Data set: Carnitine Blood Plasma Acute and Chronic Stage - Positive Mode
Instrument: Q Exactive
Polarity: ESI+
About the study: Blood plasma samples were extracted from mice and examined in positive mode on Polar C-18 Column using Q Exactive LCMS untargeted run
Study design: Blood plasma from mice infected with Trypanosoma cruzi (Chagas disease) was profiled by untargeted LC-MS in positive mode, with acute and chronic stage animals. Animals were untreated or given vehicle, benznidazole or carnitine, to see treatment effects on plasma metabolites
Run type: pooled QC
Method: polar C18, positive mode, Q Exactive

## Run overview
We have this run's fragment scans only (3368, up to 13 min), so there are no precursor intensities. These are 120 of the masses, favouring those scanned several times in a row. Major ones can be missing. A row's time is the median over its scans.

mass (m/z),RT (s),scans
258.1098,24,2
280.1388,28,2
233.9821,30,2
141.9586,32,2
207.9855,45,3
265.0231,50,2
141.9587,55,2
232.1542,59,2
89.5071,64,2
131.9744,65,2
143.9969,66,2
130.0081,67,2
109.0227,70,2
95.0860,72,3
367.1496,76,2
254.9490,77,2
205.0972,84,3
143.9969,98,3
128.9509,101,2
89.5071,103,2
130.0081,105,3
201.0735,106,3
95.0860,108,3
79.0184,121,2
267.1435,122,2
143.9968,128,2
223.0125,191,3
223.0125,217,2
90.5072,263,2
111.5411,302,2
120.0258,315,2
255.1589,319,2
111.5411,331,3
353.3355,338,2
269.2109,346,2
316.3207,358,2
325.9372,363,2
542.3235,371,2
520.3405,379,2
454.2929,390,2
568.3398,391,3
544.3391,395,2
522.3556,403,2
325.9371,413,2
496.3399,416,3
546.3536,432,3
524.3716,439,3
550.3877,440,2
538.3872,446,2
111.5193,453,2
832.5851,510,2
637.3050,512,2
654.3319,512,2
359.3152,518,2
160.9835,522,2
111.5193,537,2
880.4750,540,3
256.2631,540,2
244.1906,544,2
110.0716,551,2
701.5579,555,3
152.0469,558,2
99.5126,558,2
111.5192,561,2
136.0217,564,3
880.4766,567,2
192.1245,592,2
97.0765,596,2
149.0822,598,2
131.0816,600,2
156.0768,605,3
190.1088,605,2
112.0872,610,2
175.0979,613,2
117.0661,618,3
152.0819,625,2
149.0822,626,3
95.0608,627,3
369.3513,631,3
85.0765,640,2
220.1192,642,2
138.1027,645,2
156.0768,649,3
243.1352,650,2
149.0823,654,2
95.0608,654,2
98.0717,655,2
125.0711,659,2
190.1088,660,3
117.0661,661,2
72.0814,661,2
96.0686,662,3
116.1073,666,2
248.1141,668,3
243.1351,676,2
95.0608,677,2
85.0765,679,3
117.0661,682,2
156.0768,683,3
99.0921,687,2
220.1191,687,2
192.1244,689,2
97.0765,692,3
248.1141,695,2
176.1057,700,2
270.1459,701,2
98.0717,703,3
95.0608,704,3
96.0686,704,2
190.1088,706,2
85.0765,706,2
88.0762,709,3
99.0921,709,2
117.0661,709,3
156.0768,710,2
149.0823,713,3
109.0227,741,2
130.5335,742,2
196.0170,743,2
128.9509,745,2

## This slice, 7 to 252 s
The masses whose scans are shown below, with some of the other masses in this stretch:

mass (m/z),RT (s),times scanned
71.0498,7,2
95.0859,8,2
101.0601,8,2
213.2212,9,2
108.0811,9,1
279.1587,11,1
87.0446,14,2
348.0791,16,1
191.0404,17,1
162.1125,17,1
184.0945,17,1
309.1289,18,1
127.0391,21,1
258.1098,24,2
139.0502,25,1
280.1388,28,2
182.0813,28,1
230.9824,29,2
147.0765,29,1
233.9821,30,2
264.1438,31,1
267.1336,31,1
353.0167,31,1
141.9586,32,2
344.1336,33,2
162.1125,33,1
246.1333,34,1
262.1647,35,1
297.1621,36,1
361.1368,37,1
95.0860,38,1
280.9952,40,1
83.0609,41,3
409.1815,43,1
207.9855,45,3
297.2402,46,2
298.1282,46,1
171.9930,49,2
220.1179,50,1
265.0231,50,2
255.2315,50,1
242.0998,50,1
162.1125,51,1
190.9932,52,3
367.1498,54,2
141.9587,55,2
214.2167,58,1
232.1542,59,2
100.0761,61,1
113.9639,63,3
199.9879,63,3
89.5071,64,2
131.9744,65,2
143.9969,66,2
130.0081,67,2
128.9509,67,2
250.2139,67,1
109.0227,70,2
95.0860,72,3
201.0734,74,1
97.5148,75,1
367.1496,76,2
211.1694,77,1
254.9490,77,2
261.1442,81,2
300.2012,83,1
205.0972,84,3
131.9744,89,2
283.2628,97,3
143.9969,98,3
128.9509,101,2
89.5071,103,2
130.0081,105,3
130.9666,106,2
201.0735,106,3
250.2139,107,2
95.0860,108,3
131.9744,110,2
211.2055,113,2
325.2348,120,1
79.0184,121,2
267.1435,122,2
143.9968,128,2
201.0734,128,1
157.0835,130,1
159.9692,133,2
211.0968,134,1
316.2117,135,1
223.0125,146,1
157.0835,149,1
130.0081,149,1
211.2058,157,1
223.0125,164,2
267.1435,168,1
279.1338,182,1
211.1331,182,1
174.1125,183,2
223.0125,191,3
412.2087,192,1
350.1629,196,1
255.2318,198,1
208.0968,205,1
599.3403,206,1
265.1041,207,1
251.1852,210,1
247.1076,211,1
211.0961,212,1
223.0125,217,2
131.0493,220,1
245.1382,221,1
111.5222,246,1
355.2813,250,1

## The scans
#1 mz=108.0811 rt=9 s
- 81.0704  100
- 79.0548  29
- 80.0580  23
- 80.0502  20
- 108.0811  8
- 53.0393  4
Likely formula C7H9N ([M+H]+, ion C7H10N+). Confidence 0.72.
Peak formulas, by exact mass: 108.0811 = C7H10N+ (precursor); 81.0704 = C6H9+ loss of HCN; 80.0502 = C5H6N+ loss of C2H4; 79.0548 = C6H7+ loss of CH3N

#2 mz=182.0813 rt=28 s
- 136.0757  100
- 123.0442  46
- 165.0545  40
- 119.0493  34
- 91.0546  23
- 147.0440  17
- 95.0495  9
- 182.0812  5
The ion is C9H12NO3+. Confidence 1.00. Class: Carboxylic acids and derivatives.
Peak formulas, by exact mass: 182.0812 = C9H12NO3+ (precursor); 165.0545 = C9H9O3+ loss of NH3; 147.0440 = C9H7O2+ loss of H2O + NH3; 136.0757 = C8H10NO+ loss of CH2O2; 123.0442 = C7H7O2+ loss of C2H5NO; 119.0493 = C8H7O+ loss of CH5NO2; 95.0495 = C6H7O+ loss of C3H5NO2; 91.0546 = C7H7+ loss of C2H5NO3

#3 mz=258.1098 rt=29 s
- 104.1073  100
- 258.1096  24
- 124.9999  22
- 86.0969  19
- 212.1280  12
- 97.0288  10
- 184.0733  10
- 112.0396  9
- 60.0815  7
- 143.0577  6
The ion is C8H21NO6P+. Confidence 1.00.
Peak formulas, by exact mass: 258.1096 = C8H21NO6P+ (precursor); 184.0733 = C5H15NO4P+ loss of C3H6O2; 124.9999 = C2H6O4P+; 112.0396 = C5H6NO2+; 104.1073 = C5H14NO+; 97.0288 = C5H5O2+; 86.0969 = C5H12N+; 60.0815 = C3H10N+

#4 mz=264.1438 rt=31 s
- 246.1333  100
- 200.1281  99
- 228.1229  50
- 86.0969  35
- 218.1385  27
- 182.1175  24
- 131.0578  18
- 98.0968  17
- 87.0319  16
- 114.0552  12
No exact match. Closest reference: a known compound, CC(C)(C)C(N)C(=O)OCC(=O)C(O)C(O)C(O)CO ([M+H]+ 294.1547), shifted by -30.0106 (-CH2O). (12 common, 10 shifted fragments) That gives C11H21NO6 ([M+H]+). The scaffold is a hypothesis.
Peak formulas, by exact mass: 246.1333 = C11H20NO5+ loss of H2O; 228.1229 = C11H18NO4+ loss of 2 H2O; 218.1385 = C10H20NO4+ loss of CH2O2; 200.1281 = C10H18NO3+ loss of CH2O2 + H2O; 182.1175 = C10H16NO2+; 98.0968 = C6H12N+; 86.0969 = C5H12N+

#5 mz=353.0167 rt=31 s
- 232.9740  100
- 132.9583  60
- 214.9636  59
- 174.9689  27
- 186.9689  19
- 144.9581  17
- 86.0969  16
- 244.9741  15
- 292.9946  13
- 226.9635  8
Reads as inorganic or metal-containing ion. Confidence 0.80.

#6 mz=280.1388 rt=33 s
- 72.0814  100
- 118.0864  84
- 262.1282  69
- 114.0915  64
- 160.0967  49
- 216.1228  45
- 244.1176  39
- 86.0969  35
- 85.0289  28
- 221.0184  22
Likely formula C11H21NO7 ([M+H]+, ion C11H22NO7+). Confidence 0.96. Class: Carboxylic acids and derivatives.
Ranked candidates for C11H21NO7 [M+H]+: CC(C)C(NC(C=O)C(O)C(O)C(O)CO)C(=O)O, p=15%; N-(1-deoxy-fructopyranos-1-yl)-valine betaine, CC(C)C(NCC1(O)OCC(O)C(O)C1O)C(=O)O, p=10%; CC(C)C(NCC(=O)C(O)C(O)C(O)CO)C(=O)O, p=7%; N-(1-Deoxy-1-fructosyl)valine, CC(C)C(NCC1(O)OC(CO)C(O)C1O)C(=O)O, p=5%; CC(C)C(NC1OC(CO)C(O)C(O)C1O)C(=O)O, p=4%; something else, p=59%
Peak formulas, by exact mass: 262.1282 = C11H20NO6+ loss of H2O; 244.1176 = C11H18NO5+ loss of 2 H2O; 216.1228 = C10H18NO4+ loss of CH2O2 + H2O; 160.0967 = C7H14NO3+; 118.0864 = C5H12NO2+; 114.0915 = C6H12NO+; 86.0969 = C5H12N+; 85.0289 = C4H5O2+; 72.0814 = C4H10N+

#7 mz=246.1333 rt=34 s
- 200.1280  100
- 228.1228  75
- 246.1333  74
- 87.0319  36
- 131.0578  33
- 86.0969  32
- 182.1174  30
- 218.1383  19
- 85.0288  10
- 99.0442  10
Comes out with scan 4, and together they fit one molecule, C11H21NO6, as [M+H]+ there and [M+H-H2O]+ here. So this ion is probably C11H20NO5+.
Peak formulas, by exact mass: 246.1333 = C11H20NO5+ (precursor); 228.1228 = C11H18NO4+ loss of H2O; 218.1383 = C10H20NO4+ loss of CO; 200.1280 = C10H18NO3+ loss of CH2O2; 182.1174 = C10H16NO2+ loss of CH2O2 + H2O; 99.0442 = C5H7O2+; 86.0969 = C5H12N+; 85.0288 = C4H5O2+

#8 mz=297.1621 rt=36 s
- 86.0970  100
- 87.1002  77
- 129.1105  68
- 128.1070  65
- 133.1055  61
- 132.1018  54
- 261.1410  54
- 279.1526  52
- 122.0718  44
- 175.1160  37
Precursor loses H2O to 279.1526, 2 H2O to 261.1410. Low-mass fragments fit 86.0970 C5H12N+. Commonly read as 86.0970 (leucine or isoleucine immonium), though other structures fit.

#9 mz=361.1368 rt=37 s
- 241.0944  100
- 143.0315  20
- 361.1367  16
Likely formula C16H22N2O6 ([M+Na]+, ion C16H22N2NaO6+). Confidence 0.95.
Ranked candidates for C16H22N2O6 [M+Na]+: O=CC(NCCc1c[nH]c2ccc(O)cc12)C(O)C(O)C(O)CO (in silico), p=14%; OCC1OC(NCCc2c[nH]c3ccc(O)cc23)C(O)C(O)C1O (in silico), p=3%; something else, p=83%
Peak formulas, by exact mass: 361.1367 = C16H22N2NaO6+ (precursor); 241.0944 = C12H14N2NaO2+; 143.0315 = C4H8NaO4+

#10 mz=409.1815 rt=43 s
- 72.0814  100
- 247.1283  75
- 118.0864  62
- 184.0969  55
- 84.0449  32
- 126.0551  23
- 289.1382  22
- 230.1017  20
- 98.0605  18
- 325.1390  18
Likely formula C16H28N2O10 ([M+H]+, ion C16H29N2O10+). Confidence 0.97. Class: Carboxylic acids and derivatives.
Peak formulas, by exact mass: 325.1390 = C15H21N2O6+; 247.1283 = C10H19N2O5+; 184.0969 = C9H14NO3+; 126.0551 = C6H8NO2+; 118.0864 = C5H12NO2+; 98.0605 = C5H8NO+; 84.0449 = C4H6NO+; 72.0814 = C4H10N+

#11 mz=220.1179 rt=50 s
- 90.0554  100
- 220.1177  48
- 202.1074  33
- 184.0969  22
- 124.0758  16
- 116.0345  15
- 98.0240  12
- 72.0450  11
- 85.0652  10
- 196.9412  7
[M+H]+ of pantothenic acid (C9H17NO5); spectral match. CC(C)(CO)C(O)C(=O)NCCC(=O)O.
Peak formulas, by exact mass: 220.1177 = C9H18NO5+ (precursor); 202.1074 = C9H16NO4+ loss of H2O; 184.0969 = C9H14NO3+ loss of 2 H2O; 124.0758 = C7H10NO+; 116.0345 = C4H6NO3+ from *C(=O)NCCC(=O)O; 98.0240 = C4H4NO2+; 90.0554 = C3H8NO2+; 85.0652 = C5H9O+; 72.0450 = C3H6NO+

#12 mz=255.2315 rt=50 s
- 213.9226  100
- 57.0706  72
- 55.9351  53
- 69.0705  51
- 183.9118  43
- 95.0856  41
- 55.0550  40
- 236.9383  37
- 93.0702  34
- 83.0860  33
The ion is C16H31O2+. Confidence 0.99.
Peak formulas, by exact mass: 95.0856 = C7H11+; 93.0702 = C7H9+; 83.0860 = C6H11+; 69.0705 = C5H9+; 57.0706 = C4H9+; 55.0550 = C4H7+

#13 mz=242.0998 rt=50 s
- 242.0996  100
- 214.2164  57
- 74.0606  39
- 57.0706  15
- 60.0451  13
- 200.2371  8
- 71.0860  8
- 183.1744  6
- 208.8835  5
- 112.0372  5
Elutes with scan 11, and the two masses fit one molecule, C9H17NO5, as [M+H]+ there and [M+Na]+ here. So this ion is probably C9H17NNaO5+.
Peak formulas, by exact mass: 242.0996 = C9H17NNaO5+ (precursor); 112.0372 = C3H7NNaO2+; 74.0606 = C3H8NO+; 71.0860 = C5H11+; 60.0451 = C2H6NO+; 57.0706 = C4H9+

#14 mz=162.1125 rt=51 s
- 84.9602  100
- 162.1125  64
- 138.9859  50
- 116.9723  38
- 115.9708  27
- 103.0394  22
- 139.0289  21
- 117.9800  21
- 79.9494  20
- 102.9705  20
The ion is C7H16NO3+. Much of the strong signal is not assigned to this ion.

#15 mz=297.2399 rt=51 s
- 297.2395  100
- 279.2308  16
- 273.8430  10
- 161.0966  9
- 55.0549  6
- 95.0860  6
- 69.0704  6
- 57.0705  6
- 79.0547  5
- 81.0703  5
Precursor loses H2O to 279.2308. Low-mass fragments fit 95.0860 C7H11+, 81.0703 C6H9+, 79.0547 C6H7+, 69.0704 C5H9+, 57.0705 C4H9+, 55.0549 C4H7+.

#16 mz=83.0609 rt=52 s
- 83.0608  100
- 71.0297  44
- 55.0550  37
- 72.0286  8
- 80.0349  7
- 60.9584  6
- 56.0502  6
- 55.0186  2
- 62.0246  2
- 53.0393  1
Likely formula C4H6N2 ([M+H]+, ion C4H7N2+).

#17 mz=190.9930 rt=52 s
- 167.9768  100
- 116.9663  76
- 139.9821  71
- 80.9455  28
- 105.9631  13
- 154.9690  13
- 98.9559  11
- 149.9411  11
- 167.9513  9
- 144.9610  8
Reads as inorganic or metal-containing ion. Confidence 0.80.

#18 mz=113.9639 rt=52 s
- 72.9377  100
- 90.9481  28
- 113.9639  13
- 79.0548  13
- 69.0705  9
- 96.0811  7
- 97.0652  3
Likely iron adduct ion: FeC2H4NO+. Confidence 0.97.

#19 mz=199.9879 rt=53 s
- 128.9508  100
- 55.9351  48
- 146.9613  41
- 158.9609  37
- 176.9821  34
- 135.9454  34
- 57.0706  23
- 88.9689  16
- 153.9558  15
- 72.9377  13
Reads as inorganic or metal-containing ion. Confidence 0.80.

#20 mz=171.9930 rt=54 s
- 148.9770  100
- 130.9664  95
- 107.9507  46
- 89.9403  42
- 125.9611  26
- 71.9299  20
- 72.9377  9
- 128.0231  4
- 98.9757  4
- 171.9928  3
Reads as inorganic or metal-containing ion. Confidence 0.80.

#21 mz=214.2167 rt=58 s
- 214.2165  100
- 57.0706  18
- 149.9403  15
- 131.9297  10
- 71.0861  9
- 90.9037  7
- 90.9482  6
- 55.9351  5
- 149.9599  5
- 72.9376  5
Likely formula C13H27NO ([M+H]+, ion C13H28NO+).

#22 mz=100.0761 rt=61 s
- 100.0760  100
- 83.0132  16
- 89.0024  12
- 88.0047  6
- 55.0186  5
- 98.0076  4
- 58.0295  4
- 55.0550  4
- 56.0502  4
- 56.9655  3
The ion is C5H10NO+.

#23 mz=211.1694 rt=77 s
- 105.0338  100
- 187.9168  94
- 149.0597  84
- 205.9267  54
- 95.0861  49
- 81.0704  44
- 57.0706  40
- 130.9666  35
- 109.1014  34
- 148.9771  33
The ion is C13H23O2+.

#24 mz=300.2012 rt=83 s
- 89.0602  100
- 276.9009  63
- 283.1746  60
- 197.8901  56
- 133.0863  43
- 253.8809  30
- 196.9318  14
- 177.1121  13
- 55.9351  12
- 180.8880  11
C12H26O7, seen as [M+NH4]+; assigned to Hexaethylene glycol, OCCOCCOCCOCCOCCOCCO. Much of the strong signal is not assigned to this ion.

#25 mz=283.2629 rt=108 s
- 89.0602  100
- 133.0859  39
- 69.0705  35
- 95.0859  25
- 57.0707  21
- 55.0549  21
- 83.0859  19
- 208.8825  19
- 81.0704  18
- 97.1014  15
The ion is C18H35O2+. Confidence 1.00.
Peak formulas, by exact mass: 97.1014 = C7H13+; 95.0859 = C7H11+; 83.0859 = C6H11+; 81.0704 = C6H9+; 69.0705 = C5H9+; 57.0707 = C4H9+; 55.0549 = C4H7+

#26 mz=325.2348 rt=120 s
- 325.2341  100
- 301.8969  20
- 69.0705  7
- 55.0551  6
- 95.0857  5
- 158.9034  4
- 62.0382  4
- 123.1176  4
Low-mass fragments fit 123.1176 C9H15+, 95.0857 C7H11+, 69.0705 C5H9+, 55.0551 C4H7+.

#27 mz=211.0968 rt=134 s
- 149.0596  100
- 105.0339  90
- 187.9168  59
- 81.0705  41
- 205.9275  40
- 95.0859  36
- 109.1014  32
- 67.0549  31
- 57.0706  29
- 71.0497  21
Likely formula C11H14O4 ([M+H]+, ion C11H15O4+). Confidence 0.99.
Ranked candidates for C11H14O4 [M+H]+: 2-(2-Hydroxyethoxy)ethyl benzoate, O=C(OCCOCCO)c1ccccc1, p=45%; something else, p=55%
Peak formulas, by exact mass: 149.0596 = C9H9O2+ loss of C2H6O2; 109.1014 = C8H13+; 105.0339 = C7H5O+; 95.0859 = C7H11+; 81.0705 = C6H9+; 71.0497 = C4H7O+; 67.0549 = C5H7+; 57.0706 = C4H9+

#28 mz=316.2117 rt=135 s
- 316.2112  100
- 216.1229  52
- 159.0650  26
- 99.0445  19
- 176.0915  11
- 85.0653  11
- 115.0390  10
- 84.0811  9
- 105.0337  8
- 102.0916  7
Tentatively COC(=O)CCC(=O)OCCN1C(C)(C)CC(O)CC1(C)C (C16H29NO5, [M+H]+). Confidence 0.63.
Ranked candidates for C16H29NO5 [M+H]+: COC(=O)CCC(=O)OCCN1C(C)(C)CC(O)CC1(C)C, p=63%; C=C(CC(=O)OC)OOCCN1C(C)(C)CC(O)CC1(C)C, p=6%; COC(=O)CCC(=O)OCCN1C(C)(C)CCC(O)C1(C)C, p=3%; something else, p=28%
Peak formulas, by exact mass: 316.2112 = C16H30NO5+ (precursor); 216.1229 = C10H18NO4+; 176.0915 = C7H14NO4+; 159.0650 = C7H11O4+; 115.0390 = C5H7O3+; 105.0337 = C7H5O+; 102.0916 = C5H12NO+; 99.0445 = C5H7O2+; 85.0653 = C5H9O+; 84.0811 = C5H10N+

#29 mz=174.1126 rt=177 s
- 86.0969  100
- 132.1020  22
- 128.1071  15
Likely formula C8H15NO3 ([M+H]+, ion C8H16NO3+). Confidence 0.98. Class: Carboxylic acids and derivatives.
Ranked candidates for C8H15NO3 [M+H]+: N-acetyl-l-leucine, CC(=O)NC(CC(C)C)C(=O)O, p=19%; N-Acetyl-allo-isoleucine, CCC(C)C(NC(C)=O)C(=O)O, p=12%; N-acetyl-d-norleucine, CCCCC(NC(C)=O)C(=O)O, p=10%; something else, p=59%
Peak formulas, by exact mass: 132.1020 = C6H14NO2+ loss of C2H2O; 128.1071 = C7H14NO+ loss of CH2O2; 86.0969 = C5H12N+ loss of C3H4O3

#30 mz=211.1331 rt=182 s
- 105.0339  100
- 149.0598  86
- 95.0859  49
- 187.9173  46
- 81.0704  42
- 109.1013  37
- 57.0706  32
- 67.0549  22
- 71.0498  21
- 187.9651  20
Likely formula C12H18O3 ([M+H]+, ion C12H19O3+). Confidence 0.93.
Peak formulas, by exact mass: 149.0598 = C9H9O2+; 109.1013 = C8H13+; 105.0339 = C7H5O+; 95.0859 = C7H11+; 81.0704 = C6H9+; 71.0498 = C4H7O+; 67.0549 = C5H7+; 57.0706 = C4H9+

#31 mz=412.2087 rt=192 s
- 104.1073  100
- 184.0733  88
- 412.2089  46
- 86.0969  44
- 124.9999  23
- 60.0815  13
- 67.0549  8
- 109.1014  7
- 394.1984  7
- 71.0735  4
A weak lead: LPC 9:1;O, C17H34NO8P, [M+H]+. Confidence 0.76.
Peak formulas, by exact mass: 412.2089 = C17H35NO8P+ (precursor); 394.1984 = C17H33NO7P+ loss of H2O; 184.0733 = C5H15NO4P+; 124.9999 = C2H6O4P+; 109.1014 = C8H13+; 104.1073 = C5H14NO+; 86.0969 = C5H12N+; 67.0549 = C5H7+; 60.0815 = C3H10N+

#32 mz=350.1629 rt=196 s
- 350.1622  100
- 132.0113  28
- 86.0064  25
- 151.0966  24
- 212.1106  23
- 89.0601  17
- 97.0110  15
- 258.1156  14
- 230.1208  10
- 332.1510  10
Likely formula C15H27NO6S ([M+H]+, ion C15H28NO6S+). Confidence 0.90.
Ranked candidates for C15H27NO6S [M+H]+: O=C(CCCCCCCC1NC(C(=O)O)CS1)OCC(O)CO (in silico), p=22%; something else, p=78%
Peak formulas, by exact mass: 350.1622 = C15H28NO6S+ (precursor); 258.1156 = C12H20NO3S+ loss of C3H8O3; 230.1208 = C11H20NO2S+; 212.1106 = C11H18NOS+; 151.0966 = C6H15O4+; 132.0113 = C4H6NO2S+; 97.0110 = C5H5S+; 89.0601 = C4H9O2+; 86.0064 = C3H4NS+

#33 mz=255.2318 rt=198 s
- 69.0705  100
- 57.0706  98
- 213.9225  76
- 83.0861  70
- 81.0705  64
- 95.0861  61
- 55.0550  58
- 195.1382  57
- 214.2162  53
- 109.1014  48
The ion is C16H31O2+. Confidence 0.99.
Peak formulas, by exact mass: 109.1014 = C8H13+; 95.0861 = C7H11+; 83.0861 = C6H11+; 81.0705 = C6H9+; 69.0705 = C5H9+; 57.0706 = C4H9+; 55.0550 = C4H7+

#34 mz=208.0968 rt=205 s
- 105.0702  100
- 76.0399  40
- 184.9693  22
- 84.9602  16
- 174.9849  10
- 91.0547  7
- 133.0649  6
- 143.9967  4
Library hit: Phenylpropionylglycine; C11H13NO3; [M+H]+; O=C(O)CNC(=O)CCc1ccccc1. Compound class: Carboxylic acids and derivatives.
Peak formulas, by exact mass: 133.0649 = C9H9O+ from *C(=O)CCc1ccccc1; 105.0702 = C8H9+ from *CCc1ccccc1; 91.0547 = C7H7+ benzyl/tropylium; 76.0399 = C2H6NO2+

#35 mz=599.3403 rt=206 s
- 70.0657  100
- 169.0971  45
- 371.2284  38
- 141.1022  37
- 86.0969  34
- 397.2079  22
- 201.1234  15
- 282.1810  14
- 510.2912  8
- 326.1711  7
Likely formula C27H46N6O9 ([M+H]+, ion C27H47N6O9+). Confidence 0.99. Class: Polypeptides.
Peak formulas, by exact mass: 510.2912 = C24H40N5O7+ loss of C3H7NO2; 397.2079 = C18H29N4O6+; 326.1711 = C15H24N3O5+; 282.1810 = C14H24N3O3+; 201.1234 = C9H17N2O3+; 169.0971 = C8H13N2O2+; 141.1022 = C7H13N2O+; 86.0969 = C5H12N+; 70.0657 = C4H8N+

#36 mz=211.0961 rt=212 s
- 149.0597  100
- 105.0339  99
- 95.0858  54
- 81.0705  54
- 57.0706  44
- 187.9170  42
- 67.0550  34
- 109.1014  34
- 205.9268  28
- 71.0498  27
Likely formula C11H14O4 ([M+H]+, ion C11H15O4+). Confidence 0.95. Class: Benzene and substituted derivatives.
Ranked candidates for C11H14O4 [M+H]+: 2-(2-Hydroxyethoxy)ethyl benzoate, O=C(OCCOCCO)c1ccccc1, p=30%; something else, p=70%
Peak formulas, by exact mass: 149.0597 = C9H9O2+ loss of C2H6O2; 109.1014 = C8H13+; 105.0339 = C7H5O+; 95.0858 = C7H11+; 81.0705 = C6H9+; 71.0498 = C4H7O+; 67.0550 = C5H7+; 57.0706 = C4H9+

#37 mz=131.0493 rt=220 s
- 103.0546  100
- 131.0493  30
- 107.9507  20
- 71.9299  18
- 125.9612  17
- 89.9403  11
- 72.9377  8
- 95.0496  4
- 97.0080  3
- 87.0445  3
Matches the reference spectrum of Cinnamic acid. Formula C9H8O2, ion [M+H-H2O]+, structure O=C(O)C=Cc1ccccc1.
Peak formulas, by exact mass: 131.0493 = C9H7O+ (precursor); 103.0546 = C8H7+ loss of CO

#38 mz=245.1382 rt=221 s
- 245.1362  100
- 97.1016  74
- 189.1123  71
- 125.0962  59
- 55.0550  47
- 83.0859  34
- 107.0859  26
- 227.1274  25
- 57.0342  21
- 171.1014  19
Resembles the [M+H]+ spectrum of Diethyl 2-methyl-3-oxosuccinate (CCOC(=O)C(=O)C(C)C(=O)OCC, m/z 203.0914); the precursor differs by +C3H6. 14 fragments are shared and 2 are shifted. So [M+H]+ of C12H20O5. The link is tentative.
Peak formulas, by exact mass: 245.1362 = C12H21O5+ (precursor); 189.1123 = C9H17O4+ loss of C3H4O; 171.1014 = C9H15O3+ loss of C3H6O2; 125.0962 = C8H13O+; 107.0859 = C8H11+; 97.1016 = C7H13+; 83.0859 = C6H11+; 57.0342 = C3H5O+; 55.0550 = C4H7+

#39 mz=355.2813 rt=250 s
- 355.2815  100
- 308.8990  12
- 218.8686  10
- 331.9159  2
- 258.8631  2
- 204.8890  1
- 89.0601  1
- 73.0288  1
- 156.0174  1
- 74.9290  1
Low-mass fragments fit 89.0601 C4H9O2+, 73.0288 C3H5O2+.

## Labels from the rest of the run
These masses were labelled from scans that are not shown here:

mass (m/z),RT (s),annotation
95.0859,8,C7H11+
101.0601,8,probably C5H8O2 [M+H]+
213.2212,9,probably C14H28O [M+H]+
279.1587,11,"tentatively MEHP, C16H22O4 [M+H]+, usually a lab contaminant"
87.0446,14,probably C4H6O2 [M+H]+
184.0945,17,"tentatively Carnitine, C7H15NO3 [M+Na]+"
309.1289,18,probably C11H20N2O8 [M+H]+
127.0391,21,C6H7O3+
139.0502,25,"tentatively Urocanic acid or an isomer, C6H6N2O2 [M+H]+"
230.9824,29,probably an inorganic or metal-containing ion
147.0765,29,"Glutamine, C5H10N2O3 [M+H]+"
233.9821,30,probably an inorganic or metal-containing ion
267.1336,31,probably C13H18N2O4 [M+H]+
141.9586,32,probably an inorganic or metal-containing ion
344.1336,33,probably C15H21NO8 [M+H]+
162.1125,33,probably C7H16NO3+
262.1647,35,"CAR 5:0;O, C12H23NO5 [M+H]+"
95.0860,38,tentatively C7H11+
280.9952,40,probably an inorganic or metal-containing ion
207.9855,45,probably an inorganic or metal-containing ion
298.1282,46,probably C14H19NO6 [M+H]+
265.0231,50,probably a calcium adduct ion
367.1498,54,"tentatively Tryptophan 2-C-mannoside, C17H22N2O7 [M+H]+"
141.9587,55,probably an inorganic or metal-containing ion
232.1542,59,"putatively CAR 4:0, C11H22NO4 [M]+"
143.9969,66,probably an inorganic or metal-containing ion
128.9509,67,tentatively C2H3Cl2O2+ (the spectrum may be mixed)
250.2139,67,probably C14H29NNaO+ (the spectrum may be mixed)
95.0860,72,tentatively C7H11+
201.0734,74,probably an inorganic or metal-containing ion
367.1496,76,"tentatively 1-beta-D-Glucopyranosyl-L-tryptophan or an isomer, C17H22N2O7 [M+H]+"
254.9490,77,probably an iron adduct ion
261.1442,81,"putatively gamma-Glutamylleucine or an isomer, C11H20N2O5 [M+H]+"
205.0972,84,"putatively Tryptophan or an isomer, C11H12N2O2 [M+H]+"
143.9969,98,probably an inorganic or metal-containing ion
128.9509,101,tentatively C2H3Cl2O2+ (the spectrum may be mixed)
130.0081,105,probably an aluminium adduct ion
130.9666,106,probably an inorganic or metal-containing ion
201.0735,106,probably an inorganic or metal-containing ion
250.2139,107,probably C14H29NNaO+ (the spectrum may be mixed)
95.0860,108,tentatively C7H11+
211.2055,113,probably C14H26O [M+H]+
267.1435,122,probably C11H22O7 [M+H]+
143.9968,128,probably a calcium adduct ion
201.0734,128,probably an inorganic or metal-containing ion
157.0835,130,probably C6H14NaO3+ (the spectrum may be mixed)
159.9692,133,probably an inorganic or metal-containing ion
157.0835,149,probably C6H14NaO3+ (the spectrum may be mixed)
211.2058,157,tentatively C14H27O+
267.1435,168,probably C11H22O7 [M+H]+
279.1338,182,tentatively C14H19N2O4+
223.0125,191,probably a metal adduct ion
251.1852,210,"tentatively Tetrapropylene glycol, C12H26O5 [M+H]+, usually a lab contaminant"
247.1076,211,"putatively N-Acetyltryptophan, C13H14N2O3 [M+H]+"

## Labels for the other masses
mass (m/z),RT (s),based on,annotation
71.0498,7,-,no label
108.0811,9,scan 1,probably C7H9N [M+H]+
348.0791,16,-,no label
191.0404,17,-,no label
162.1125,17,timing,probably [M+H]+ of the molecule that gives 184.0945 (tentatively Carnitine)
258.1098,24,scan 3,C8H21NO6P+
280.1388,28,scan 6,probably C11H21NO7 [M+H]+
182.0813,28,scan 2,C9H12NO3+
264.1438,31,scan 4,probably C11H21NO6 [M+H]+
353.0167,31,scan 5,probably an inorganic or metal-containing ion
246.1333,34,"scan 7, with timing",probably [M+H-H2O]+ of the molecule that gives 264.1438 (C11H21NO6)
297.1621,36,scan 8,no label
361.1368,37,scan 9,probably C16H22N2O6 [M+Na]+
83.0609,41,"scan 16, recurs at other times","probably C4H6N2 [M+H]+ (perhaps background, or a peak's tail)"
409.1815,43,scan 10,probably C16H28N2O10 [M+H]+
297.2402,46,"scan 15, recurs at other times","no label (perhaps background, or a peak's tail)"
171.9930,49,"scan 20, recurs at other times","probably an inorganic or metal-containing ion (perhaps background, or a peak's tail)"
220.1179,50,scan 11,"putatively pantothenic acid, C9H17NO5 [M+H]+"
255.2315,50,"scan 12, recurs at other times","C16H31O2+ (perhaps background, or a peak's tail)"
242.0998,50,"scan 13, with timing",probably [M+Na]+ of the molecule that gives 220.1179 (putatively pantothenic acid)
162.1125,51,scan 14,probably C7H16NO3+ (the spectrum may be mixed)
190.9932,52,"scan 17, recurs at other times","probably an inorganic or metal-containing ion (perhaps background, or a peak's tail)"
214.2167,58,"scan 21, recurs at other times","probably C13H27NO [M+H]+ (perhaps background, or a peak's tail)"
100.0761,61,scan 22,probably C5H10NO+
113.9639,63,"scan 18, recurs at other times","probably an iron adduct ion (perhaps background, or a peak's tail)"
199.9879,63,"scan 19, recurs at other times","probably an inorganic or metal-containing ion (perhaps background, or a peak's tail)"
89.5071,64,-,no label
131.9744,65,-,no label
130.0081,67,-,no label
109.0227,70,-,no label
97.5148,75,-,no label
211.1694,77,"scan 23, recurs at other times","probably C13H23O2+ (perhaps background, or a peak's tail)"
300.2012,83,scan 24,"likely Hexaethylene glycol, C12H26O7 [M+NH4]+ (the spectrum may be mixed), usually a lab contaminant"
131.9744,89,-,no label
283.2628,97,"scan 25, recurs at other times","C18H35O2+ (perhaps background, or a peak's tail)"
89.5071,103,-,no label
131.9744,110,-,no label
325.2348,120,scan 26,no label
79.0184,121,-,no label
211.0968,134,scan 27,probably C11H14O4 [M+H]+
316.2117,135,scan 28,"tentatively COC(=O)CCC(=O)OCCN1C(C)(C)CC(O)CC1(C)C, C16H29NO5 [M+H]+, usually a lab contaminant"
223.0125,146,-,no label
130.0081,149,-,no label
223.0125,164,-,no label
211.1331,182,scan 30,probably C12H18O3 [M+H]+
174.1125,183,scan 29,probably C8H15NO3 [M+H]+
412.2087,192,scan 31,"tentatively LPC 9:1;O, C17H34NO8P [M+H]+"
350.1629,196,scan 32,probably C15H27NO6S [M+H]+
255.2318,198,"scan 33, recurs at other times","C16H31O2+ (perhaps background, or a peak's tail)"
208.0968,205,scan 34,"putatively Phenylpropionylglycine, C11H13NO3 [M+H]+"
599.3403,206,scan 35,probably C27H46N6O9 [M+H]+
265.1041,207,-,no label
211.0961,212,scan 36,probably C11H14O4 [M+H]+
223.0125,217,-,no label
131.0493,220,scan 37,"putatively Cinnamic acid, C9H8O2 [M+H-H2O]+"
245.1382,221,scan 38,probably C12H20O5 [M+H]+
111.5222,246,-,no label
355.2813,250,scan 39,no label

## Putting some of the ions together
- At 17 s, 2 masses probably come from one molecule, tentatively Carnitine (C7H15NO3): 184.0945 [M+Na]+ and 162.1125 [M+H]+.
- At 31 s, 2 masses probably come from one molecule, C11H21NO6: 264.1438 [M+H]+ and 246.1333 [M+H-H2O]+.
- At 50 s, 2 masses probably come from one molecule, putatively pantothenic acid (C9H17NO5): 220.1179 [M+H]+ and 242.0998 [M+Na]+.